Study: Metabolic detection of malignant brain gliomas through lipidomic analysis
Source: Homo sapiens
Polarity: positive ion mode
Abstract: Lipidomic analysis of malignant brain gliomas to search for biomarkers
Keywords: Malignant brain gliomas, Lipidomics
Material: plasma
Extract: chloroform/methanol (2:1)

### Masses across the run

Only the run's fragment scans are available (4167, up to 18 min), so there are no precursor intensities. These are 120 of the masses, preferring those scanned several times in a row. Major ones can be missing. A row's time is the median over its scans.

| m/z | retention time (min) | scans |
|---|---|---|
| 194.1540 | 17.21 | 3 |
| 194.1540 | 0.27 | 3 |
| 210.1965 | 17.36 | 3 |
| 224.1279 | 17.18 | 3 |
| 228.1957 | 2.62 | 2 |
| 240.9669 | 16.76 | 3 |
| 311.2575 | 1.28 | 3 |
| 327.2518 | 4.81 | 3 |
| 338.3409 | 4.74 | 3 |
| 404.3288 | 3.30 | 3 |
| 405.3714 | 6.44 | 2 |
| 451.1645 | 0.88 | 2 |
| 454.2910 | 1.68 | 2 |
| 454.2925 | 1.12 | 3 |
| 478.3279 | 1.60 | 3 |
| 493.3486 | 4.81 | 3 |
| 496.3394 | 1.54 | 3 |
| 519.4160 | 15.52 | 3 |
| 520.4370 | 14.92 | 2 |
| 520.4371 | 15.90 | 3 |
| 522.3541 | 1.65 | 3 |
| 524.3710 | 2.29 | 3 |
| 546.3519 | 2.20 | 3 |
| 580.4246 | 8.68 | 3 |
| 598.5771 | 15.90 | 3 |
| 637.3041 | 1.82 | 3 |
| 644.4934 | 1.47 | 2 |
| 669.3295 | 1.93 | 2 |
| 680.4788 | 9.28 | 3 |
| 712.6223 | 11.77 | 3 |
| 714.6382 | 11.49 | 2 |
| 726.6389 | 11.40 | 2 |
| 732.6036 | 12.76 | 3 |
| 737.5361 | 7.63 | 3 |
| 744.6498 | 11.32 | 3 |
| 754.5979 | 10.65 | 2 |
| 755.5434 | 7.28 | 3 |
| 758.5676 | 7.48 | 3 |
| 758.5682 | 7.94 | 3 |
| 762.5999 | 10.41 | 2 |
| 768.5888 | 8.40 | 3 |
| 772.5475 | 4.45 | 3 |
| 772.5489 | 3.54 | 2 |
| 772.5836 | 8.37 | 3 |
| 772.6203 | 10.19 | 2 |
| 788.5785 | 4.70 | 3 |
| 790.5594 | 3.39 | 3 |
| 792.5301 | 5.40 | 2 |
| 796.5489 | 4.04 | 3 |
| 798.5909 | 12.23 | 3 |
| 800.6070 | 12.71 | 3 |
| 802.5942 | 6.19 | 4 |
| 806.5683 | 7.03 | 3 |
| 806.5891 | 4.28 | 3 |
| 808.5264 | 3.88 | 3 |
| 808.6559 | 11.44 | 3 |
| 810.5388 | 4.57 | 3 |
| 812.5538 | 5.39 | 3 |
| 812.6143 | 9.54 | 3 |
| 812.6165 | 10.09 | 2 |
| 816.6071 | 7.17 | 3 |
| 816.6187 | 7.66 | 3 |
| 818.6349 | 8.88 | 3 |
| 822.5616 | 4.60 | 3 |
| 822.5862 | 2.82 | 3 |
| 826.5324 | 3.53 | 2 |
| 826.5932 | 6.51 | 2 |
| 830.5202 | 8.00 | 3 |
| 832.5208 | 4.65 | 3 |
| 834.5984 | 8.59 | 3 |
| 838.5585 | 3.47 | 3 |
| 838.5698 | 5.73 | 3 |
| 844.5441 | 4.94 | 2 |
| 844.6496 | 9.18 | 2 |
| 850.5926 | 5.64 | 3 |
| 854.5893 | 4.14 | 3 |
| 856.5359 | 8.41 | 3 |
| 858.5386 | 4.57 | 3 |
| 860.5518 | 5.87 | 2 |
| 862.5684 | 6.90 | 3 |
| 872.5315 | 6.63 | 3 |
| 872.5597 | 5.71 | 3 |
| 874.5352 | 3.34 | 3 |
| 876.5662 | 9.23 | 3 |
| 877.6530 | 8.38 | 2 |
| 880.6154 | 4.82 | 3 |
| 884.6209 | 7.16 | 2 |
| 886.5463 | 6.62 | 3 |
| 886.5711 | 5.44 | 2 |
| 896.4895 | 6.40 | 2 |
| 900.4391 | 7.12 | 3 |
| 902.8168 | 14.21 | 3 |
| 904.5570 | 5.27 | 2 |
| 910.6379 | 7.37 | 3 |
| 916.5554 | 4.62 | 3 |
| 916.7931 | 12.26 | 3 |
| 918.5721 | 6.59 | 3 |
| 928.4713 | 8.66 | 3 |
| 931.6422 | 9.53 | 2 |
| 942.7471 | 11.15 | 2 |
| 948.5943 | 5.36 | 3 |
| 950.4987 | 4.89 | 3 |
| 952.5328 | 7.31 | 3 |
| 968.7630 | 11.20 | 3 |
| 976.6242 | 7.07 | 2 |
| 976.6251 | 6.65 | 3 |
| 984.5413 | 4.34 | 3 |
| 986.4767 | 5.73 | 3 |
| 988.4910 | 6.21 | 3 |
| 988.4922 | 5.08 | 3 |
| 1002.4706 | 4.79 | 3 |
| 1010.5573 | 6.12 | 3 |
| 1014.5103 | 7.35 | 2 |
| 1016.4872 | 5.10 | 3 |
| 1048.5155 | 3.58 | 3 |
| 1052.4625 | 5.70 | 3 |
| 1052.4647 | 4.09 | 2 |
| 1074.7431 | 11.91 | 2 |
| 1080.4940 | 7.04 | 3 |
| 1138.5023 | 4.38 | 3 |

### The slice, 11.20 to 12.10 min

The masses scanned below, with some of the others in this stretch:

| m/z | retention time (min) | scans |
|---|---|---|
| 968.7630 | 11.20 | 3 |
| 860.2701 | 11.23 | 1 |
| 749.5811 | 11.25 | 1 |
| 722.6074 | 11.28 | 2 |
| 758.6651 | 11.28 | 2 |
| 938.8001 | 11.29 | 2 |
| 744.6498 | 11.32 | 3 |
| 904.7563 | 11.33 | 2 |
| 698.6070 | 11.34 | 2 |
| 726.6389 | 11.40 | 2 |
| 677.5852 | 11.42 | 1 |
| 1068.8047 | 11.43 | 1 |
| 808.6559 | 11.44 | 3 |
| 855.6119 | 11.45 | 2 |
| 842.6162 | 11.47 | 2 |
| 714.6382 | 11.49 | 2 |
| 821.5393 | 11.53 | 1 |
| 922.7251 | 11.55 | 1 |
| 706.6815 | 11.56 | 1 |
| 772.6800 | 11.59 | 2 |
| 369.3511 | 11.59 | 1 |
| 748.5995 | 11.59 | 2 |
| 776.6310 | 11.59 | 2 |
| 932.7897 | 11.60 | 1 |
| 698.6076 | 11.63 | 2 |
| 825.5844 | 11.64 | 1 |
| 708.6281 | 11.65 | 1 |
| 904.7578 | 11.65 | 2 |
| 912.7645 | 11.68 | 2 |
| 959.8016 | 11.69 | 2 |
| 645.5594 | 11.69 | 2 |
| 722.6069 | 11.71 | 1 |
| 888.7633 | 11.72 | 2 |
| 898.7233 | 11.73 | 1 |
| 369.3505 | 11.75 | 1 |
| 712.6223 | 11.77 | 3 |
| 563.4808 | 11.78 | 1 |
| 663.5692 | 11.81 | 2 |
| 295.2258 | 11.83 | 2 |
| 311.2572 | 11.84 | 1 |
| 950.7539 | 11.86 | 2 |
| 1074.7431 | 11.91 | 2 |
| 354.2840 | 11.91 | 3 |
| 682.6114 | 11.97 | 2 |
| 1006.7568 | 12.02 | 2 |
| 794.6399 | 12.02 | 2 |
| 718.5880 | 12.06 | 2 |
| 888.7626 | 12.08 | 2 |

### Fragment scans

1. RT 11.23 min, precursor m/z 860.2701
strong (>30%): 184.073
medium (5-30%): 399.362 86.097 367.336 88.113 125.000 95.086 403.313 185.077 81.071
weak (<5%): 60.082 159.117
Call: Small ions: 95.086 C7H11+, 88.113 C5H14N+, 86.097 C5H12N+, 81.071 C6H9+.

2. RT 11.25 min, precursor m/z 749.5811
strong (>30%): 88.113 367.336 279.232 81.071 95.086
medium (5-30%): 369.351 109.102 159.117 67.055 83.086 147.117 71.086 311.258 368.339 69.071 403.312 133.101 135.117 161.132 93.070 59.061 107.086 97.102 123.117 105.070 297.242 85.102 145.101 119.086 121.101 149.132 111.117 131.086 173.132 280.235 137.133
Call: Small ions: 161.132 C12H17+, 159.117 C12H15+, 149.132 C11H17+, 147.117 C11H15+, 145.101 C11H13+, 137.133 C10H17+, 135.117 C10H15+, 133.101 C10H13+, 131.086 C10H11+, 123.117 C9H15+, 121.101 C9H13+, 119.086 C9H11+, 111.117 C8H15+, 109.102 C8H13+, 107.086 C8H11+, 105.070 C8H9+, 97.102 C7H13+, 95.086 C7H11+, 93.070 C7H9+, 88.113 C5H14N+, 85.102 C6H13+, 83.086 C6H11+, 81.071 C6H9+, 71.086 C5H11+, 69.071 C5H9+, 67.055 C5H7+, 59.061 C2H7N2+. Tentative formulas, best first: C40H82N2O8P+, score 0.15.

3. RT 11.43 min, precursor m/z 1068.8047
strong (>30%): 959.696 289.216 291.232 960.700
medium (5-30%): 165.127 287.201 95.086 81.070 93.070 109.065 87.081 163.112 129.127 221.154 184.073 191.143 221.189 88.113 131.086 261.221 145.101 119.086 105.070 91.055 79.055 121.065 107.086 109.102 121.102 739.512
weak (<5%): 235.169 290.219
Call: Small ions: 145.101 C11H13+, 131.086 C10H11+, 121.102 C9H13+, 119.086 C9H11+, 109.102 C8H13+, 107.086 C8H11+, 105.070 C8H9+, 95.086 C7H11+, 93.070 C7H9+, 91.055 C7H7+, 88.113 C5H14N+, 87.081 C5H11O+, 81.070 C6H9+, 79.055 C6H7+.

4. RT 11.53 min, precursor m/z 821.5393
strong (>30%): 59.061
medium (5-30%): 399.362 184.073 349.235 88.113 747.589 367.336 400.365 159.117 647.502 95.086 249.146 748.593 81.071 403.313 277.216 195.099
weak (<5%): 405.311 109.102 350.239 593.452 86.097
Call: Small ions: 159.117 C12H15+, 95.086 C7H11+, 88.113 C5H14N+, 81.071 C6H9+, 59.061 C2H7N2+.

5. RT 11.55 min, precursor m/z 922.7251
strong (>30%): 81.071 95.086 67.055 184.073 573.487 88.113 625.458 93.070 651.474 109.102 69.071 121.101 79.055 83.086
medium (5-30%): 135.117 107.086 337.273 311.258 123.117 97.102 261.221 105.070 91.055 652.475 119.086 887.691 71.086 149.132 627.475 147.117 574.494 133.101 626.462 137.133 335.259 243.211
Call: PC 46:4, C54H100NO8P, [M+H]+; phosphatidylcholine by its class-specific fragments. Only the total of carbons and double bonds is known.
Peak formulas, by exact mass:
- m/z 67.055 C5H7+
- m/z 69.071 C5H9+
- m/z 71.086 C5H11+
- m/z 79.055 C6H7+
- m/z 81.071 C6H9+
- m/z 83.086 C6H11+
- m/z 88.113 C5H14N+
- m/z 91.055 C7H7+
- m/z 93.070 C7H9+
- m/z 95.086 C7H11+
- m/z 97.102 C7H13+
- m/z 105.070 C8H9+
- m/z 107.086 C8H11+
- m/z 109.102 C8H13+
- m/z 119.086 C9H11+
- m/z 121.101 C9H13+
- m/z 123.117 C9H15+
- m/z 133.101 C10H13+
- m/z 135.117 C10H15+
- m/z 137.133 C10H17+
- m/z 147.117 C11H15+
- m/z 149.132 C11H17+
- m/z 243.211 C18H27+
- m/z 261.221 C18H29O+
- m/z 311.258 C19H35O3+
- m/z 335.259 C21H35O3+
- m/z 337.273 C21H37O3+
- m/z 573.487 C37H65O4+
- m/z 625.458 C36H66O6P+
- m/z 627.475 C36H68O6P+
- m/z 651.474 C38H68O6P+
- m/z 887.691 C54H96O7P+ loss of H2O + NH3

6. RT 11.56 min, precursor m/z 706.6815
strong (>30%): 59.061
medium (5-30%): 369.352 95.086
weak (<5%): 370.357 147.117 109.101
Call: Small ions: 95.086 C7H11+, 59.061 C2H7N2+.

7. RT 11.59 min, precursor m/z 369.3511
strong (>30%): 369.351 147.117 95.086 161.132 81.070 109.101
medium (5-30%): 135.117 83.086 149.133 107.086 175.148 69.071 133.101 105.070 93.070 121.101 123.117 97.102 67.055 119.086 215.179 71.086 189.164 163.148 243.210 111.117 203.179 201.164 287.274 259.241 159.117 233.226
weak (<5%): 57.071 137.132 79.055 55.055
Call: Ion formula C27H45+; adduct and structure open. Class: Steroids and steroid derivatives. May be an in-source fragment.
Peak formulas, by exact mass:
- m/z 55.055 C4H7+
- m/z 57.071 C4H9+
- m/z 67.055 C5H7+
- m/z 69.071 C5H9+
- m/z 71.086 C5H11+
- m/z 79.055 C6H7+
- m/z 81.070 C6H9+
- m/z 83.086 C6H11+
- m/z 93.070 C7H9+
- m/z 95.086 C7H11+
- m/z 97.102 C7H13+
- m/z 105.070 C8H9+
- m/z 107.086 C8H11+
- m/z 109.101 C8H13+
- m/z 111.117 C8H15+
- m/z 119.086 C9H11+
- m/z 121.101 C9H13+
- m/z 123.117 C9H15+
- m/z 133.101 C10H13+
- m/z 135.117 C10H15+
- m/z 137.132 C10H17+
- m/z 147.117 C11H15+
- m/z 149.133 C11H17+
- m/z 159.117 C12H15+
- m/z 161.132 C12H17+
- m/z 163.148 C12H19+
- m/z 175.148 C13H19+ loss of C14H26
- m/z 189.164 C14H21+ loss of C13H24
- m/z 201.164 C15H21+ loss of C12H24
- m/z 203.179 C15H23+ loss of C12H22
- m/z 215.179 C16H23+ loss of C11H22
- m/z 233.226 C17H29+ loss of C10H16
- m/z 243.210 C18H27+ loss of C9H18
- m/z 259.241 C19H31+ loss of C8H14
- m/z 287.274 C21H35+ loss of C6H10
- m/z 369.351 precursor

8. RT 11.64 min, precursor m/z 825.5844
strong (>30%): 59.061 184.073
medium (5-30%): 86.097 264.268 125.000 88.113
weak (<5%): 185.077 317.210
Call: Small ions: 88.113 C5H14N+, 86.097 C5H12N+, 59.061 C2H7N2+.

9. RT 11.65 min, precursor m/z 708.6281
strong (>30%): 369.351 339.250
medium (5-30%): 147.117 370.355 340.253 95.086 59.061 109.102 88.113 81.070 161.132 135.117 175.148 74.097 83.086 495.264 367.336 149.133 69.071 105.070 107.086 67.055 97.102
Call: Ion C47H82NO3+, likely [M+NH4]+ of C47H78O3; structure open. Class: Steroids and steroid derivatives.
Peak formulas, by exact mass:
- m/z 67.055 C5H7+
- m/z 69.071 C5H9+
- m/z 81.070 C6H9+
- m/z 83.086 C6H11+
- m/z 95.086 C7H11+
- m/z 97.102 C7H13+
- m/z 105.070 C8H9+
- m/z 107.086 C8H11+
- m/z 109.102 C8H13+
- m/z 135.117 C10H15+
- m/z 147.117 C11H15+
- m/z 149.133 C11H17+
- m/z 161.132 C12H17+
- m/z 175.148 C13H19+
- m/z 367.336 C27H43+
- m/z 369.351 C27H45+

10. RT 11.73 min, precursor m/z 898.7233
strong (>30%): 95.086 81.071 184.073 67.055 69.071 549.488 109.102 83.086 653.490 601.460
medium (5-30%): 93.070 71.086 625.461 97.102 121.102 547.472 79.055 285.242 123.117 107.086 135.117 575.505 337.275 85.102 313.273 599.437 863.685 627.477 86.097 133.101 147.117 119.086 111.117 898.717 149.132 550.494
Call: Fragments are those of a phosphatidylcholine. Mass fits PC 44:2, C52H100NO8P, as [M+H]+.
Peak formulas, by exact mass:
- m/z 67.055 C5H7+
- m/z 69.071 C5H9+
- m/z 71.086 C5H11+
- m/z 79.055 C6H7+
- m/z 81.071 C6H9+
- m/z 83.086 C6H11+
- m/z 85.102 C6H13+
- m/z 86.097 C5H12N+
- m/z 93.070 C7H9+
- m/z 95.086 C7H11+
- m/z 97.102 C7H13+
- m/z 107.086 C8H11+
- m/z 109.102 C8H13+
- m/z 111.117 C8H15+
- m/z 119.086 C9H11+
- m/z 121.102 C9H13+
- m/z 123.117 C9H15+
- m/z 133.101 C10H13+
- m/z 135.117 C10H15+
- m/z 147.117 C11H15+
- m/z 149.132 C11H17+
- m/z 285.242 C17H33O3+
- m/z 337.275 C21H37O3+
- m/z 547.472 C35H63O4+
- m/z 549.488 C35H65O4+
- m/z 575.505 C37H67O4+
- m/z 601.460 C34H66O6P+
- m/z 625.461 C36H66O6P+
- m/z 627.477 C36H68O6P+
- m/z 653.490 C38H70O6P+

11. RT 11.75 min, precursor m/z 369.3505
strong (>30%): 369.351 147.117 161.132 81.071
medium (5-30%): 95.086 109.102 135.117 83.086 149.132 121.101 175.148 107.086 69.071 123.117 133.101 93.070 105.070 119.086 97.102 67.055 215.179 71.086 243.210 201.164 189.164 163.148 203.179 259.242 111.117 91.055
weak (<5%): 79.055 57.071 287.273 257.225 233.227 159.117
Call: Ion formula C27H45+; adduct and structure open. Class: Steroids and steroid derivatives. May be an in-source fragment.
Peak formulas, by exact mass:
- m/z 57.071 C4H9+
- m/z 67.055 C5H7+
- m/z 69.071 C5H9+
- m/z 71.086 C5H11+
- m/z 79.055 C6H7+
- m/z 81.071 C6H9+
- m/z 83.086 C6H11+
- m/z 91.055 C7H7+
- m/z 93.070 C7H9+
- m/z 95.086 C7H11+
- m/z 97.102 C7H13+
- m/z 105.070 C8H9+
- m/z 107.086 C8H11+
- m/z 109.102 C8H13+
- m/z 111.117 C8H15+
- m/z 119.086 C9H11+
- m/z 121.101 C9H13+
- m/z 123.117 C9H15+
- m/z 133.101 C10H13+
- m/z 135.117 C10H15+
- m/z 147.117 C11H15+
- m/z 149.132 C11H17+
- m/z 159.117 C12H15+
- m/z 161.132 C12H17+
- m/z 163.148 C12H19+
- m/z 175.148 C13H19+ loss of C14H26
- m/z 189.164 C14H21+ loss of C13H24
- m/z 201.164 C15H21+ loss of C12H24
- m/z 203.179 C15H23+ loss of C12H22
- m/z 215.179 C16H23+ loss of C11H22
- m/z 233.227 C17H29+ loss of C10H16
- m/z 243.210 C18H27+ loss of C9H18
- m/z 259.242 C19H31+ loss of C8H14
- m/z 287.273 C21H35+ loss of C6H10
- m/z 369.351 precursor

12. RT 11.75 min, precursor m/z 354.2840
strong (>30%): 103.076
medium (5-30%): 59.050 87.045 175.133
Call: Ion C17H40NO6+, likely [M+NH4]+ of C17H36O6; structure open. Class: Organooxygen compounds.
Peak formulas, by exact mass:
- m/z 59.050 C3H7O+
- m/z 87.045 C4H7O2+
- m/z 103.076 C5H11O2+
- m/z 175.133 C9H19O3+
Possible structures for C17H36O6 [M+NH4]+ (probability):
- CCCCOCCOCCOCOCCOCCOCCCC (42%)
- not listed (58%)

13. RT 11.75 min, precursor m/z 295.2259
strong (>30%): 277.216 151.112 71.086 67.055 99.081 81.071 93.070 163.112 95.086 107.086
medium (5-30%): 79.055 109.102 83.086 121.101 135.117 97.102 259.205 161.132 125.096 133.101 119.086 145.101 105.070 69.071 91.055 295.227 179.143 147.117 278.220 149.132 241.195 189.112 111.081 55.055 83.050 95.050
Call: Ion formula C18H31O3+; adduct and structure open.
Peak formulas, by exact mass:
- m/z 55.055 C4H7+
- m/z 67.055 C5H7+
- m/z 69.071 C5H9+
- m/z 71.086 C5H11+
- m/z 79.055 C6H7+
- m/z 81.071 C6H9+
- m/z 83.050 C5H7O+
- m/z 83.086 C6H11+
- m/z 91.055 C7H7+
- m/z 93.070 C7H9+
- m/z 95.050 C6H7O+
- m/z 95.086 C7H11+
- m/z 97.102 C7H13+ loss of C11H18O3
- m/z 99.081 C6H11O+ loss of C12H20O2
- m/z 105.070 C8H9+ loss of C10H22O3
- m/z 107.086 C8H11+ loss of C10H20O3
- m/z 109.102 C8H13+ loss of C10H18O3
- m/z 111.081 C7H11O+ loss of C11H20O2
- m/z 119.086 C9H11+ loss of C9H20O3
- m/z 121.101 C9H13+ loss of C9H18O3
- m/z 125.096 C8H13O+ loss of C10H18O2
- m/z 133.101 C10H13+ loss of C8H18O3
- m/z 135.117 C10H15+ loss of C8H16O3
- m/z 145.101 C11H13+
- m/z 147.117 C11H15+ loss of C7H16O3
- m/z 149.132 C11H17+ loss of C7H14O3
- m/z 151.112 C10H15O+ loss of C8H16O2
- m/z 161.132 C12H17+ loss of C6H14O3
- m/z 163.112 C11H15O+ loss of C7H16O2
- m/z 179.143 C12H19O+ loss of C6H12O2
- m/z 241.195 C18H25+ loss of 3 H2O
- m/z 259.205 C18H27O+ loss of 2 H2O
- m/z 277.216 C18H29O2+ loss of H2O
- m/z 295.227 precursor

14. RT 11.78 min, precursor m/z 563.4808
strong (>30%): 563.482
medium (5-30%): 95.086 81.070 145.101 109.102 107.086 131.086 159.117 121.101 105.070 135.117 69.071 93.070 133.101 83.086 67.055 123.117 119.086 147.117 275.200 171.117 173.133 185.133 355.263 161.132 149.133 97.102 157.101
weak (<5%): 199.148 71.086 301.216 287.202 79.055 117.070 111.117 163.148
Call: Formula only (level 4): ion C39H63O2+; adduct uncertain.
Peak formulas, by exact mass:
- m/z 67.055 C5H7+
- m/z 69.071 C5H9+
- m/z 71.086 C5H11+
- m/z 79.055 C6H7+
- m/z 81.070 C6H9+
- m/z 83.086 C6H11+
- m/z 93.070 C7H9+
- m/z 95.086 C7H11+
- m/z 97.102 C7H13+
- m/z 105.070 C8H9+
- m/z 107.086 C8H11+
- m/z 109.102 C8H13+
- m/z 111.117 C8H15+
- m/z 117.070 C9H9+
- m/z 119.086 C9H11+
- m/z 121.101 C9H13+
- m/z 123.117 C9H15+
- m/z 131.086 C10H11+
- m/z 133.101 C10H13+
- m/z 135.117 C10H15+
- m/z 145.101 C11H13+
- m/z 147.117 C11H15+
- m/z 149.133 C11H17+
- m/z 157.101 C12H13+
- m/z 159.117 C12H15+
- m/z 161.132 C12H17+
- m/z 163.148 C12H19+
- m/z 171.117 C13H15+
- m/z 173.133 C13H17+
- m/z 185.133 C14H17+
- m/z 199.148 C15H19+
- m/z 275.200 C18H27O2+
- m/z 287.202 C19H27O2+
- m/z 301.216 C20H29O2+
- m/z 355.263 C24H35O2+
- m/z 563.482 precursor

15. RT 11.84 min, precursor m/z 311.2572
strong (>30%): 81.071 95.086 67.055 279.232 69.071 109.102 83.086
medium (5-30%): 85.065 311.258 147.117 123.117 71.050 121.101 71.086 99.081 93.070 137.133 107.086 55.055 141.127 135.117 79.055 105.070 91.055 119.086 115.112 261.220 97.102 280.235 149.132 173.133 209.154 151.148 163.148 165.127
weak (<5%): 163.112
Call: Ion formula C19H35O3+; adduct and structure open.
Peak formulas, by exact mass:
- m/z 55.055 C4H7+
- m/z 67.055 C5H7+
- m/z 69.071 C5H9+
- m/z 71.050 C4H7O+
- m/z 71.086 C5H11+
- m/z 79.055 C6H7+
- m/z 81.071 C6H9+
- m/z 83.086 C6H11+
- m/z 85.065 C5H9O+
- m/z 91.055 C7H7+
- m/z 93.070 C7H9+
- m/z 95.086 C7H11+
- m/z 97.102 C7H13+
- m/z 99.081 C6H11O+
- m/z 105.070 C8H9+
- m/z 107.086 C8H11+
- m/z 109.102 C8H13+
- m/z 115.112 C7H15O+ loss of C12H20O2
- m/z 119.086 C9H11+
- m/z 121.101 C9H13+ loss of C10H22O3
- m/z 123.117 C9H15+ loss of C10H20O3
- m/z 135.117 C10H15+ loss of C9H20O3
- m/z 137.133 C10H17+ loss of C9H18O3
- m/z 141.127 C9H17O+ loss of C10H18O2
- m/z 147.117 C11H15+
- m/z 149.132 C11H17+ loss of C8H18O3
- m/z 151.148 C11H19+ loss of C8H16O3
- m/z 163.112 C11H15O+
- m/z 163.148 C12H19+ loss of C7H16O3
- m/z 165.127 C11H17O+ loss of C8H18O2
- m/z 209.154 C13H21O2+ loss of C6H14O
- m/z 261.220 C18H29O+
- m/z 279.232 C18H31O2+ loss of CH4O
- m/z 311.258 precursor

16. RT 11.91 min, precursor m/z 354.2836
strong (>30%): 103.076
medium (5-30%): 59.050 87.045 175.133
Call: Ion C17H40NO6+, likely [M+NH4]+ of C17H36O6; structure open. Class: Organooxygen compounds.
Peak formulas, by exact mass:
- m/z 59.050 C3H7O+
- m/z 87.045 C4H7O2+
- m/z 103.076 C5H11O2+
- m/z 175.133 C9H19O3+
Possible structures for C17H36O6 [M+NH4]+ (probability):
- CCCCOCCOCCOCOCCOCCOCCCC (42%)
- not listed (58%)

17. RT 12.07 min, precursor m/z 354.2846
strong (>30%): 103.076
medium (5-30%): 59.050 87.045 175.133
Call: Ion C17H40NO6+, likely [M+NH4]+ of C17H36O6; structure open. Class: Organooxygen compounds.
Peak formulas, by exact mass:
- m/z 59.050 C3H7O+
- m/z 87.045 C4H7O2+
- m/z 103.076 C5H11O2+
- m/z 175.133 C9H19O3+
Possible structures for C17H36O6 [M+NH4]+ (probability):
- CCCCOCCOCCOCOCCOCCOCCCC (42%)
- not listed (58%)

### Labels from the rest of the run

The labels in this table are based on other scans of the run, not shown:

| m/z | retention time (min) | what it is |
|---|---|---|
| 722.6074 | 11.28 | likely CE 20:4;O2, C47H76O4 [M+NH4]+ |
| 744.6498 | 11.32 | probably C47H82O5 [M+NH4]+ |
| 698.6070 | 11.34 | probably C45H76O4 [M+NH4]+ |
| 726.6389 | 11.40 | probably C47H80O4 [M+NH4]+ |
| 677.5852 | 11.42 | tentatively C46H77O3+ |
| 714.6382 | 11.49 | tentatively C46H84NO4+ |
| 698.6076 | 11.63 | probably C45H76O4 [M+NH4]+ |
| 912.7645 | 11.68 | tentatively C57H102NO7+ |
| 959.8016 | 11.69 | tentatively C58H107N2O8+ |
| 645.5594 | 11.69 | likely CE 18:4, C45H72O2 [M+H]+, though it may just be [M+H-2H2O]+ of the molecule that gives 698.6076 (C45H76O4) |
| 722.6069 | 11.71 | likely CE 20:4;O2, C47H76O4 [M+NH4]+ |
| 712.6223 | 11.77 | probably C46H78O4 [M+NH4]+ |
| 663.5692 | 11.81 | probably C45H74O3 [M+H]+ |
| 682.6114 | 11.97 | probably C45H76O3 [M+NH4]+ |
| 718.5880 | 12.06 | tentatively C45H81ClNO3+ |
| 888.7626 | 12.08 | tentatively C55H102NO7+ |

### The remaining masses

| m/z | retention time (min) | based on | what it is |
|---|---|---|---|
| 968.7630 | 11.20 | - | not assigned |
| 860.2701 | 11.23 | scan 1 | not assigned |
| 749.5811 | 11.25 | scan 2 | not assigned |
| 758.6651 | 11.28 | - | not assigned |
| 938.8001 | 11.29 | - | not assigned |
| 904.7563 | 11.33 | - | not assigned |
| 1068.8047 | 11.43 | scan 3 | not assigned |
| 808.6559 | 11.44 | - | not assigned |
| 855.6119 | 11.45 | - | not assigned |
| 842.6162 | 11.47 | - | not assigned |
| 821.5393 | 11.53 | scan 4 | not assigned |
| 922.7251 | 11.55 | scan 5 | PC 46:4, C54H100NO8P [M+H]+ |
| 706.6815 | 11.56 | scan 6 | not assigned |
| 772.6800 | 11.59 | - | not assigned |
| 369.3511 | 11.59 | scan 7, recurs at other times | C27H45+ (perhaps background, or a peak's tail) |
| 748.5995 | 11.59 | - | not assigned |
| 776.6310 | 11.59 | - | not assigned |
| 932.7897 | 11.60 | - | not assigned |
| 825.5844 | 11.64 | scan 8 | not assigned |
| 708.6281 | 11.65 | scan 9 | probably C47H78O3 [M+NH4]+ |
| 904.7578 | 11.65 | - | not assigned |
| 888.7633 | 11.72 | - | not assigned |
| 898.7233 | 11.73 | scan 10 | PC 44:2, C52H100NO8P [M+H]+ |
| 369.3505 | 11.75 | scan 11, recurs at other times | C27H45+ (perhaps background, or a peak's tail) |
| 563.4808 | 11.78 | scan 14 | C39H63O2+ |
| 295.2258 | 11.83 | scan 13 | C18H31O3+ |
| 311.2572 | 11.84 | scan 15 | C19H35O3+ |
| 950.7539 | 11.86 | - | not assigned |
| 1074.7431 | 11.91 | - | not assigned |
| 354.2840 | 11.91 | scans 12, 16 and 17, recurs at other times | probably C17H36O6 [M+NH4]+ (perhaps background, or a peak's tail) |
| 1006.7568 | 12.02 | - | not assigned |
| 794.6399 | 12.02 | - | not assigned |